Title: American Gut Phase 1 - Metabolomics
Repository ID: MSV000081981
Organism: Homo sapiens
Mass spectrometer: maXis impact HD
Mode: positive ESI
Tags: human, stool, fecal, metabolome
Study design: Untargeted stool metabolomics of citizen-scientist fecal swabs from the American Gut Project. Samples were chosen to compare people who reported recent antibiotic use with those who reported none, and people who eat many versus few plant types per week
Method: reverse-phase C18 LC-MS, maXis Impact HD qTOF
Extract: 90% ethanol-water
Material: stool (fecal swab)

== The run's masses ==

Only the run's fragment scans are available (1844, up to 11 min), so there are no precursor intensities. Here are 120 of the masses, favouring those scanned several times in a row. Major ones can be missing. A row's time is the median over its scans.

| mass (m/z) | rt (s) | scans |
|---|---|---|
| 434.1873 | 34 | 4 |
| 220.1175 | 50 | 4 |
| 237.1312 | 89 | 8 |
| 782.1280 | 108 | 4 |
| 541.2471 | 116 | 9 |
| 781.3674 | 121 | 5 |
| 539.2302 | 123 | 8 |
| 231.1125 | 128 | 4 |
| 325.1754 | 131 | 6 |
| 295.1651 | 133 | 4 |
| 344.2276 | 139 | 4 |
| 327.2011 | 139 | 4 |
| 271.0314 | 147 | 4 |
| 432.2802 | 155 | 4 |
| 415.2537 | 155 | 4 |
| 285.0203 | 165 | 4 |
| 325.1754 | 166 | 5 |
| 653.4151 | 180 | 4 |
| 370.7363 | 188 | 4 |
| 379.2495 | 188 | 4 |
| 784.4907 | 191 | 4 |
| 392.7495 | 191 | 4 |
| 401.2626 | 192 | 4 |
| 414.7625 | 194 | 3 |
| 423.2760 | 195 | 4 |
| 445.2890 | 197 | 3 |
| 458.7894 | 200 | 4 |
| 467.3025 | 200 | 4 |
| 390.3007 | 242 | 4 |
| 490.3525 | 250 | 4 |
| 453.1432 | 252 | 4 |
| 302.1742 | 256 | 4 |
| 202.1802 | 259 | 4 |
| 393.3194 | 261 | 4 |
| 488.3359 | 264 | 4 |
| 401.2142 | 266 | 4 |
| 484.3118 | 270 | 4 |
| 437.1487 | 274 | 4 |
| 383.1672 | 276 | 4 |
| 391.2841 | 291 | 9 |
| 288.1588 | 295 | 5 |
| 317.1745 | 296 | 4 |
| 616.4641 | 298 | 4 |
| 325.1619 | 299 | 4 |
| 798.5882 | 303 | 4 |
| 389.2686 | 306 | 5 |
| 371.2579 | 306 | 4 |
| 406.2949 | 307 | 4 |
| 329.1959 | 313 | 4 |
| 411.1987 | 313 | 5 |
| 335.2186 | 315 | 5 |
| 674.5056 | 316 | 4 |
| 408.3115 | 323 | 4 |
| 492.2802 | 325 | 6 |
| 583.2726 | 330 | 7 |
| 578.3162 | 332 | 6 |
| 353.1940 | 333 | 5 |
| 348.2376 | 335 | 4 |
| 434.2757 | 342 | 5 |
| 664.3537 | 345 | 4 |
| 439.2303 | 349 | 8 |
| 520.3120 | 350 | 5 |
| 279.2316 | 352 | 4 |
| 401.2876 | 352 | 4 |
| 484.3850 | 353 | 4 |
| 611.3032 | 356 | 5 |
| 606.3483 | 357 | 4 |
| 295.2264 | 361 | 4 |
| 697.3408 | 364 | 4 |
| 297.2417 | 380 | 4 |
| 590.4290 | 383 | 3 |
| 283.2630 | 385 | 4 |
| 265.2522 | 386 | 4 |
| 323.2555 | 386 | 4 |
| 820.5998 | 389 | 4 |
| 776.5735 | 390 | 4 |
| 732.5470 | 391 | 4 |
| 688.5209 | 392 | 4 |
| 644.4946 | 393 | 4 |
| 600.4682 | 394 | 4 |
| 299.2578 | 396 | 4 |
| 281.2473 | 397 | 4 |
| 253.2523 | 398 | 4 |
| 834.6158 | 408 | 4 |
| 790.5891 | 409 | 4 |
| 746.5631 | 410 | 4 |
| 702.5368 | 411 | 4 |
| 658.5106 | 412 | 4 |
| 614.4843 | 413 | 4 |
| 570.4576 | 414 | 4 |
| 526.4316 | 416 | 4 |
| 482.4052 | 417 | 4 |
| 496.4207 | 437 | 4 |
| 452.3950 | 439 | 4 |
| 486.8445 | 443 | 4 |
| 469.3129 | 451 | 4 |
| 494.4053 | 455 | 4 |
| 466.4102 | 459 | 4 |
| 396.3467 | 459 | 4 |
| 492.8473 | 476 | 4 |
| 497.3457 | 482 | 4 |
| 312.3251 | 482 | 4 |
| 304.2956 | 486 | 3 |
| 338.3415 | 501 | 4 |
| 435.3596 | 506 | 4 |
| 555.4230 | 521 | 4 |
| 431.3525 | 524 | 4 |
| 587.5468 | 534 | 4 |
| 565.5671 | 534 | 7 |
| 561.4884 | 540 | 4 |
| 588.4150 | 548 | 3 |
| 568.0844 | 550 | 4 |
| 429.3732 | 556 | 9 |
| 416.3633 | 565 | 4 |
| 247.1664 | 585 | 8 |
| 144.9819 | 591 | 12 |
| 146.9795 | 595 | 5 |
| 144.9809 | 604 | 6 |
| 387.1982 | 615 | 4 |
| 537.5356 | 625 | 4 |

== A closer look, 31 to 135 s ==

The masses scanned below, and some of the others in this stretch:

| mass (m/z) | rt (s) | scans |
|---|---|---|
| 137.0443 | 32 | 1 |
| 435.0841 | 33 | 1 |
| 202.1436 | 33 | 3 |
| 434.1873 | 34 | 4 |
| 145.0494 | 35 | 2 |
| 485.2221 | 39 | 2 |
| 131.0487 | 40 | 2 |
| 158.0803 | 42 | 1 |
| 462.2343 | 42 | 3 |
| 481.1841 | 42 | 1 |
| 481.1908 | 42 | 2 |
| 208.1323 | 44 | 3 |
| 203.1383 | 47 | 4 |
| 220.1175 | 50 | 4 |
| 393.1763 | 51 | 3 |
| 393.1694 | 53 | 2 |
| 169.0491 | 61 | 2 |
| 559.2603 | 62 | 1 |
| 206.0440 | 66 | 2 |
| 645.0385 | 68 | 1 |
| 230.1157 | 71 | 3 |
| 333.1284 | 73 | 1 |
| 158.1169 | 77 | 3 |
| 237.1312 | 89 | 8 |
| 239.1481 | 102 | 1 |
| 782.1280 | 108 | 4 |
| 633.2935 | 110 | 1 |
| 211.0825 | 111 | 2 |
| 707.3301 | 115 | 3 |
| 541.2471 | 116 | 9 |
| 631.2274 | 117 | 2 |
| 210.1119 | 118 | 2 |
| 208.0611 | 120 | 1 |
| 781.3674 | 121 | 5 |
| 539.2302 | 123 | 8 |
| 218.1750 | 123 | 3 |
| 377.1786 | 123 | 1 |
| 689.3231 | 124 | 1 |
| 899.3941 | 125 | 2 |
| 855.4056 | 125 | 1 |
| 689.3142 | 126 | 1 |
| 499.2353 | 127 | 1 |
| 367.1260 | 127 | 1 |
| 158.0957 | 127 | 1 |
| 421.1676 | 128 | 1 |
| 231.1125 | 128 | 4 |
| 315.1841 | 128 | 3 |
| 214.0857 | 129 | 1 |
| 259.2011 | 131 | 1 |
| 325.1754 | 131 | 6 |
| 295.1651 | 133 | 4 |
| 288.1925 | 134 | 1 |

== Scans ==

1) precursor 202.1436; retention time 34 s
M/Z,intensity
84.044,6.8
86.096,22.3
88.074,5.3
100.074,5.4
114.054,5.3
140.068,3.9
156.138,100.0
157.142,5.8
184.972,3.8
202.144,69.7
Ion C10H20NO3+, likely [M+H]+ of C10H19NO3; structure open. A better scan would help confirm this. (p = 0.85).
Annotated peaks:
- 202.144 = C10H20NO3+ precursor
- 156.138 = C9H18NO+
- 114.054 = C5H8NO2+
- 86.096 = C5H12N+
- 84.044 = C4H6NO+

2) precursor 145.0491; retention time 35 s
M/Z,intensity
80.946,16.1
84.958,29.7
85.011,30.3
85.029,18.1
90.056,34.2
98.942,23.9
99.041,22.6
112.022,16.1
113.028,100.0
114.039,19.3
Tentative composition C6H9O4+.

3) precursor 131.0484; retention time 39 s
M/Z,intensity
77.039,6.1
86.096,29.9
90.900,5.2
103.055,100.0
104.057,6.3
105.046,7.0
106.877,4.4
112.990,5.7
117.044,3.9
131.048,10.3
By mass alone: 77.039 C6H5+. No confident formula. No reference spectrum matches.

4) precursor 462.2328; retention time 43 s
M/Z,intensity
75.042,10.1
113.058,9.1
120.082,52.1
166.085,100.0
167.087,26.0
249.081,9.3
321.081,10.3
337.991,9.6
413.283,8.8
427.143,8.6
No confident formula. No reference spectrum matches.

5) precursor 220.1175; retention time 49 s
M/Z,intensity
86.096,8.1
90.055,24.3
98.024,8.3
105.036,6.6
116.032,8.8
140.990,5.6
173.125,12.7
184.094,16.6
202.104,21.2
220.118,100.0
[M+H]+ of C9H17NO5; a weak lead is pantothenic acid, CC(C)(CO)C(O)C(=O)NCCC(=O)O or something close to it.

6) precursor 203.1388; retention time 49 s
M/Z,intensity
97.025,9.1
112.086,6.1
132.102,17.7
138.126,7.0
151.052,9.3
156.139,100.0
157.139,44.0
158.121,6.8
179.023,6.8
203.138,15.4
Ion formula C9H19N2O3+; adduct and structure open. A better scan would help confirm this.

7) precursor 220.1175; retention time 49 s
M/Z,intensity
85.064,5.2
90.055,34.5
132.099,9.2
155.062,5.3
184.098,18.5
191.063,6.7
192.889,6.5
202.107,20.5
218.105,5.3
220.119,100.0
Precursor loses H2O to 202.107. By mass alone: 90.055 C3H8NO2+. No confident formula. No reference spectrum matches.

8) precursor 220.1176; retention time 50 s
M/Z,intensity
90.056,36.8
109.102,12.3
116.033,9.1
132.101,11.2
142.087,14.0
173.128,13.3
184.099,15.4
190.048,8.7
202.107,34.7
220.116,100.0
Ion formula C9H18NO5+; adduct and structure open.

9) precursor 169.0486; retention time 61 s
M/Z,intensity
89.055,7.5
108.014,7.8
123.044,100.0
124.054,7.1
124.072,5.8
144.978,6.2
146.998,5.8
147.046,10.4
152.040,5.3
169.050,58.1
Precursor loses CH2O2 to 123.044. By mass alone: 123.044 C7H7O2+. No confident formula. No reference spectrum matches.

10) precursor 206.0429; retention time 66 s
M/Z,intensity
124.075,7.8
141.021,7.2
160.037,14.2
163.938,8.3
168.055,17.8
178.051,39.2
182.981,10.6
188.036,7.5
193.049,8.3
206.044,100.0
Precursor loses CH2O2 to 160.037. No confident formula. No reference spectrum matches.

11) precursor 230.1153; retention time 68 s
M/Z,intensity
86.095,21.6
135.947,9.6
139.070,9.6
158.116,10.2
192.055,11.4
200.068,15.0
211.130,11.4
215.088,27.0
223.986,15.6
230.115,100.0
Tentative composition C12H17NNaO2+. This ion alone may not settle the call.

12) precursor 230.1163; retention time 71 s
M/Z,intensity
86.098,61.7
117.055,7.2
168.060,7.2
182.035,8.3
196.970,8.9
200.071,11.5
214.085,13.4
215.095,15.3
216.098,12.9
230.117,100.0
Ion formula C14H16NO2+; adduct and structure open. A better scan would help confirm this.

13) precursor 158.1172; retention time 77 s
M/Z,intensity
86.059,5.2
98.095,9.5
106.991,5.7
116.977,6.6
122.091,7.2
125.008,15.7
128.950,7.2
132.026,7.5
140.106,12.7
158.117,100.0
Ion formula C8H16NO2+; adduct and structure open. A better scan would help confirm this.

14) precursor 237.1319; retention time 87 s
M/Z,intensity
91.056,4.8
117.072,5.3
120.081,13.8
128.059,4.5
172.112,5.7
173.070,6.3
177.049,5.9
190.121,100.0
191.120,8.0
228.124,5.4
No confident formula. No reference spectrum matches.

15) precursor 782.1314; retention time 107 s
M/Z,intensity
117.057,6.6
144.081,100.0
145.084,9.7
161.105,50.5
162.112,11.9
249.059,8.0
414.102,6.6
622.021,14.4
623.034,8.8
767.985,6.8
By mass alone: 162.112 C7H16NO3+, 144.081 C10H10N+. No confident formula. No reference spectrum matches.

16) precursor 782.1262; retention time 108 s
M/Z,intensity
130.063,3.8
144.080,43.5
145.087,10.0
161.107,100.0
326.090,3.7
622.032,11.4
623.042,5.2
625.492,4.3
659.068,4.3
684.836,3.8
By mass alone: 161.107 C10H13N2+, 144.080 C10H10N+. No confident formula. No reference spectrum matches.

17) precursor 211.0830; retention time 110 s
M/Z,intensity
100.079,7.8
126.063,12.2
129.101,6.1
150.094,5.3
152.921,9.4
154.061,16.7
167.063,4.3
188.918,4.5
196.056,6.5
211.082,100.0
[M+H]+ of C8H10N4O3; a weak lead is 1,3,7-trimethyluric acid, Cn1c(=O)c2c(nc(O)n2C)n(C)c1=O or something close to it.

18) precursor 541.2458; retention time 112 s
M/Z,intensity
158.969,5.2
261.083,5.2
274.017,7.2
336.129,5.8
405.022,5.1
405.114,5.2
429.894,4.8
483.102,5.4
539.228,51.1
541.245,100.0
No confident formula. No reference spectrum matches.

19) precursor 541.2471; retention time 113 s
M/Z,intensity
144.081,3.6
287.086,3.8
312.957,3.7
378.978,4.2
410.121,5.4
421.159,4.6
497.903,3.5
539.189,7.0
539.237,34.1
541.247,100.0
By mass alone: 144.081 C10H10N+. No confident formula. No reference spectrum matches.

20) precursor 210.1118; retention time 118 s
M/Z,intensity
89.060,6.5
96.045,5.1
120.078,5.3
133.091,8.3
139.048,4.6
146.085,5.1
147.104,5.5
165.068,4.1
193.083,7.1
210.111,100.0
Tentative composition C11H16NO3+.

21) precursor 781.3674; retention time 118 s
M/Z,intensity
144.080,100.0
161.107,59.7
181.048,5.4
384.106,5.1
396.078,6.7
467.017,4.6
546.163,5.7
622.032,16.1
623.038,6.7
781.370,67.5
By mass alone: 161.107 C10H13N2+, 144.080 C10H10N+. No confident formula. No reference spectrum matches.

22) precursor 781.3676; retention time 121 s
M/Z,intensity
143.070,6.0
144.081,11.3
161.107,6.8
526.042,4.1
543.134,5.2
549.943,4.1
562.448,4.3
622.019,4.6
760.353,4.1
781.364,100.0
By mass alone: 161.107 C10H13N2+, 144.081 C10H10N+, 143.070 C7H11O3+. No confident formula. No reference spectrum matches.

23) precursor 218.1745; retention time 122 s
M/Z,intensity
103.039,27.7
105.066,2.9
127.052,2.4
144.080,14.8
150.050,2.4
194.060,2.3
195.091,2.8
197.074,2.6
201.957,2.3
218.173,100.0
Tentative composition C11H24NO3+. A better scan would help confirm this. (p = 0.79).
Annotated peaks:
- 218.173 = C11H24NO3+ precursor
- 103.039 = C4H7O3+

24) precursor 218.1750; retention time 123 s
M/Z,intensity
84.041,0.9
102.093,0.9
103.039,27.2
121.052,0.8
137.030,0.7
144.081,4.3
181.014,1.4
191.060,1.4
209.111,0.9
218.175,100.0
Tentative composition C11H24NO3+. (p = 0.80).
Annotated peaks:
- 218.175 = C11H24NO3+ precursor
- 103.039 = C4H7O3+

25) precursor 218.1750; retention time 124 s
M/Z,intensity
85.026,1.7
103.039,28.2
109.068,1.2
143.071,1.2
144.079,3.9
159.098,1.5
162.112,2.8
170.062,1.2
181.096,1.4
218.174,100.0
Tentative composition C11H24NO3+. A better scan would help confirm this. (p = 0.79).
Annotated peaks:
- 218.174 = C11H24NO3+ precursor
- 162.112 = C7H16NO3+
- 103.039 = C4H7O3+

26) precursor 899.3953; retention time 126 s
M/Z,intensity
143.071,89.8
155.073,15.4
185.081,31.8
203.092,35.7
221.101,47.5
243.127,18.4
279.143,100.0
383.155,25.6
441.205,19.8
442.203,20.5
By mass alone: 143.071 C7H11O3+. No confident formula. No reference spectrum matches.

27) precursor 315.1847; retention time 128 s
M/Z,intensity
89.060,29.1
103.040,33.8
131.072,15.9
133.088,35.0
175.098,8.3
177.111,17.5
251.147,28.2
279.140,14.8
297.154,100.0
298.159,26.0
Reads as magnesium adduct ion (MgC15H31O3S+). (p = 0.50)

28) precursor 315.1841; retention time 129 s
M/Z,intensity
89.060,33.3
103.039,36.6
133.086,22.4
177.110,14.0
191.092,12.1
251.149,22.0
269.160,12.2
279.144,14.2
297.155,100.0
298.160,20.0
Reads as magnesium adduct ion (MgC15H31O3S+). (p = 0.50)

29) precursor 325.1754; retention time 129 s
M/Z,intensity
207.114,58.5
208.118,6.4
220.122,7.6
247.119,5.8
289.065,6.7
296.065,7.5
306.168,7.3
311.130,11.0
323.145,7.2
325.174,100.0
Tentative composition C16H25N2O5+. A better scan would help confirm this.

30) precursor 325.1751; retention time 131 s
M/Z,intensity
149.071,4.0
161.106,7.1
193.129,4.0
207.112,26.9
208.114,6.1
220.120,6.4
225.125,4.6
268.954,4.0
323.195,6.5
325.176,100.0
Tentative composition C16H25N2O5+. A better scan would help confirm this.

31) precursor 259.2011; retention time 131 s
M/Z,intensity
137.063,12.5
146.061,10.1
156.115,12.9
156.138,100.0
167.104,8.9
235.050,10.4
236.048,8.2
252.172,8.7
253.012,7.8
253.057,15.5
Tentative composition C13H27N2O3+. (p = 0.59). Class: Carboxylic acids and derivatives.
Annotated peaks:
- 156.138 = C9H18NO+

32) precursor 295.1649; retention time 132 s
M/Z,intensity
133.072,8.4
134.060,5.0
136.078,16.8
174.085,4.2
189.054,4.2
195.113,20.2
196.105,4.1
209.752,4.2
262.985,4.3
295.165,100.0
Ion C15H23N2O4+, likely [M+H]+ of C15H22N2O4; structure open.

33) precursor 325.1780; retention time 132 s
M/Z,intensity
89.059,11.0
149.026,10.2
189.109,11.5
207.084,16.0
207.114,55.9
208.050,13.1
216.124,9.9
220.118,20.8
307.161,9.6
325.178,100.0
By mass alone: 89.059 C4H9O2+. No confident formula. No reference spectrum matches.

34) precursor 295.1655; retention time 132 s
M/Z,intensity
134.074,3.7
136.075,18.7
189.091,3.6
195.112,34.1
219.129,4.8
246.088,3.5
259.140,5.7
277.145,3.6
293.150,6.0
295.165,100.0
Ion C15H23N2O4+, likely [M+H]+ of C15H22N2O4; structure open. (p = 0.81). Class: Carboxylic acids and derivatives. A better scan would help confirm this.
Annotated peaks:
- 295.165 = C15H23N2O4+ precursor
- 195.112 = C10H15N2O2+
- 189.091 = C12H13O2+
- 136.075 = C8H10NO+

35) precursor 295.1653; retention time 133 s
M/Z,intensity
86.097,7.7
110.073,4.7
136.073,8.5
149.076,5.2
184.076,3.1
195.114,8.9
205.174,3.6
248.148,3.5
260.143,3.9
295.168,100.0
By mass alone: 86.097 C5H12N+. No confident formula. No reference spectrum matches.

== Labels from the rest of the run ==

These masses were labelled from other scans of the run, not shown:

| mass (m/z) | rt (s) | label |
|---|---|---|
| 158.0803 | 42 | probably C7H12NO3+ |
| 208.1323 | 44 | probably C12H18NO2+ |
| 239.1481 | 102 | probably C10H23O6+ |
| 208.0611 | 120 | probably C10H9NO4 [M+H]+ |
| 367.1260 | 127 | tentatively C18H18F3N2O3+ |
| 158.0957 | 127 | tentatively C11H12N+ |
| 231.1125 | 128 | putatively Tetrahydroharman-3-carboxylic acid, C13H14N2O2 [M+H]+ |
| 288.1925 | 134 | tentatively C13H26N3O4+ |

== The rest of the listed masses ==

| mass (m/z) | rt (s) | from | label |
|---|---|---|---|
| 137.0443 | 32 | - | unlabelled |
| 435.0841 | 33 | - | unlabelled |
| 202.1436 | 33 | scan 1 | probably C10H19NO3 [M+H]+ |
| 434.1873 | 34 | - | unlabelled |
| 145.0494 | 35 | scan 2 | tentatively C6H9O4+ |
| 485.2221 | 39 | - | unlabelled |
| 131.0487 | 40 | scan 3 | unlabelled |
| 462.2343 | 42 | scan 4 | unlabelled |
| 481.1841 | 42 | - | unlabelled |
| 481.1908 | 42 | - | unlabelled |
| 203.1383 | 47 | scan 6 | probably C9H19N2O3+ |
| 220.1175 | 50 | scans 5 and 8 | tentatively pantothenic acid or an isomer, C9H17NO5 [M+H]+ |
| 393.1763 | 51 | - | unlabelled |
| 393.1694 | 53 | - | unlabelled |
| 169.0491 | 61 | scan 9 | unlabelled |
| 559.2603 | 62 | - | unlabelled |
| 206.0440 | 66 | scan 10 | unlabelled |
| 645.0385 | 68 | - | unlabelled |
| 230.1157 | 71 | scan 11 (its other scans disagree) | tentatively C12H17NNaO2+ |
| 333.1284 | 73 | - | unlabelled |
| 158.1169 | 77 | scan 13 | probably C8H16NO2+ |
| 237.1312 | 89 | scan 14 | unlabelled |
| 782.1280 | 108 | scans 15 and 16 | unlabelled |
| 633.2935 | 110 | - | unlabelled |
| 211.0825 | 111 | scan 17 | tentatively 1,3,7-trimethyluric acid or an isomer, C8H10N4O3 [M+H]+ |
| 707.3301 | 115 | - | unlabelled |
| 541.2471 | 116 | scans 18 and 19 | unlabelled |
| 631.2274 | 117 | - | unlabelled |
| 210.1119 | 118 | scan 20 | tentatively C11H16NO3+ |
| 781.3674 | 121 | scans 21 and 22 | unlabelled |
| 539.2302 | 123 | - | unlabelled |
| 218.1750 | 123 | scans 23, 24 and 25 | tentatively C11H24NO3+ |
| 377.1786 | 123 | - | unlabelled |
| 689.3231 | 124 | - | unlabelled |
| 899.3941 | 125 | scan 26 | unlabelled |
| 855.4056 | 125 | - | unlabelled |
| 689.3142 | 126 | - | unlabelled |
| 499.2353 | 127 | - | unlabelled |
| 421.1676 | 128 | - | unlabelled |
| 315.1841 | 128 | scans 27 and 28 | probably a magnesium adduct ion |
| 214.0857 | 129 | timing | probably [M+H-NH3]+ of the molecule that gives 231.1125 (putatively Tetrahydroharman-3-carboxylic acid) |
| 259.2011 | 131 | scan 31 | tentatively C13H27N2O3+ |
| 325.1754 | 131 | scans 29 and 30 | tentatively C16H25N2O5+ |
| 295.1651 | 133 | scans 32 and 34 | probably C15H22N2O4 [M+H]+ |

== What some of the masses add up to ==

- At 128 s, 2 masses probably come from one molecule, putatively Tetrahydroharman-3-carboxylic acid (C13H14N2O2): 231.1125 [M+H]+ and 214.0857 [M+H-NH3]+.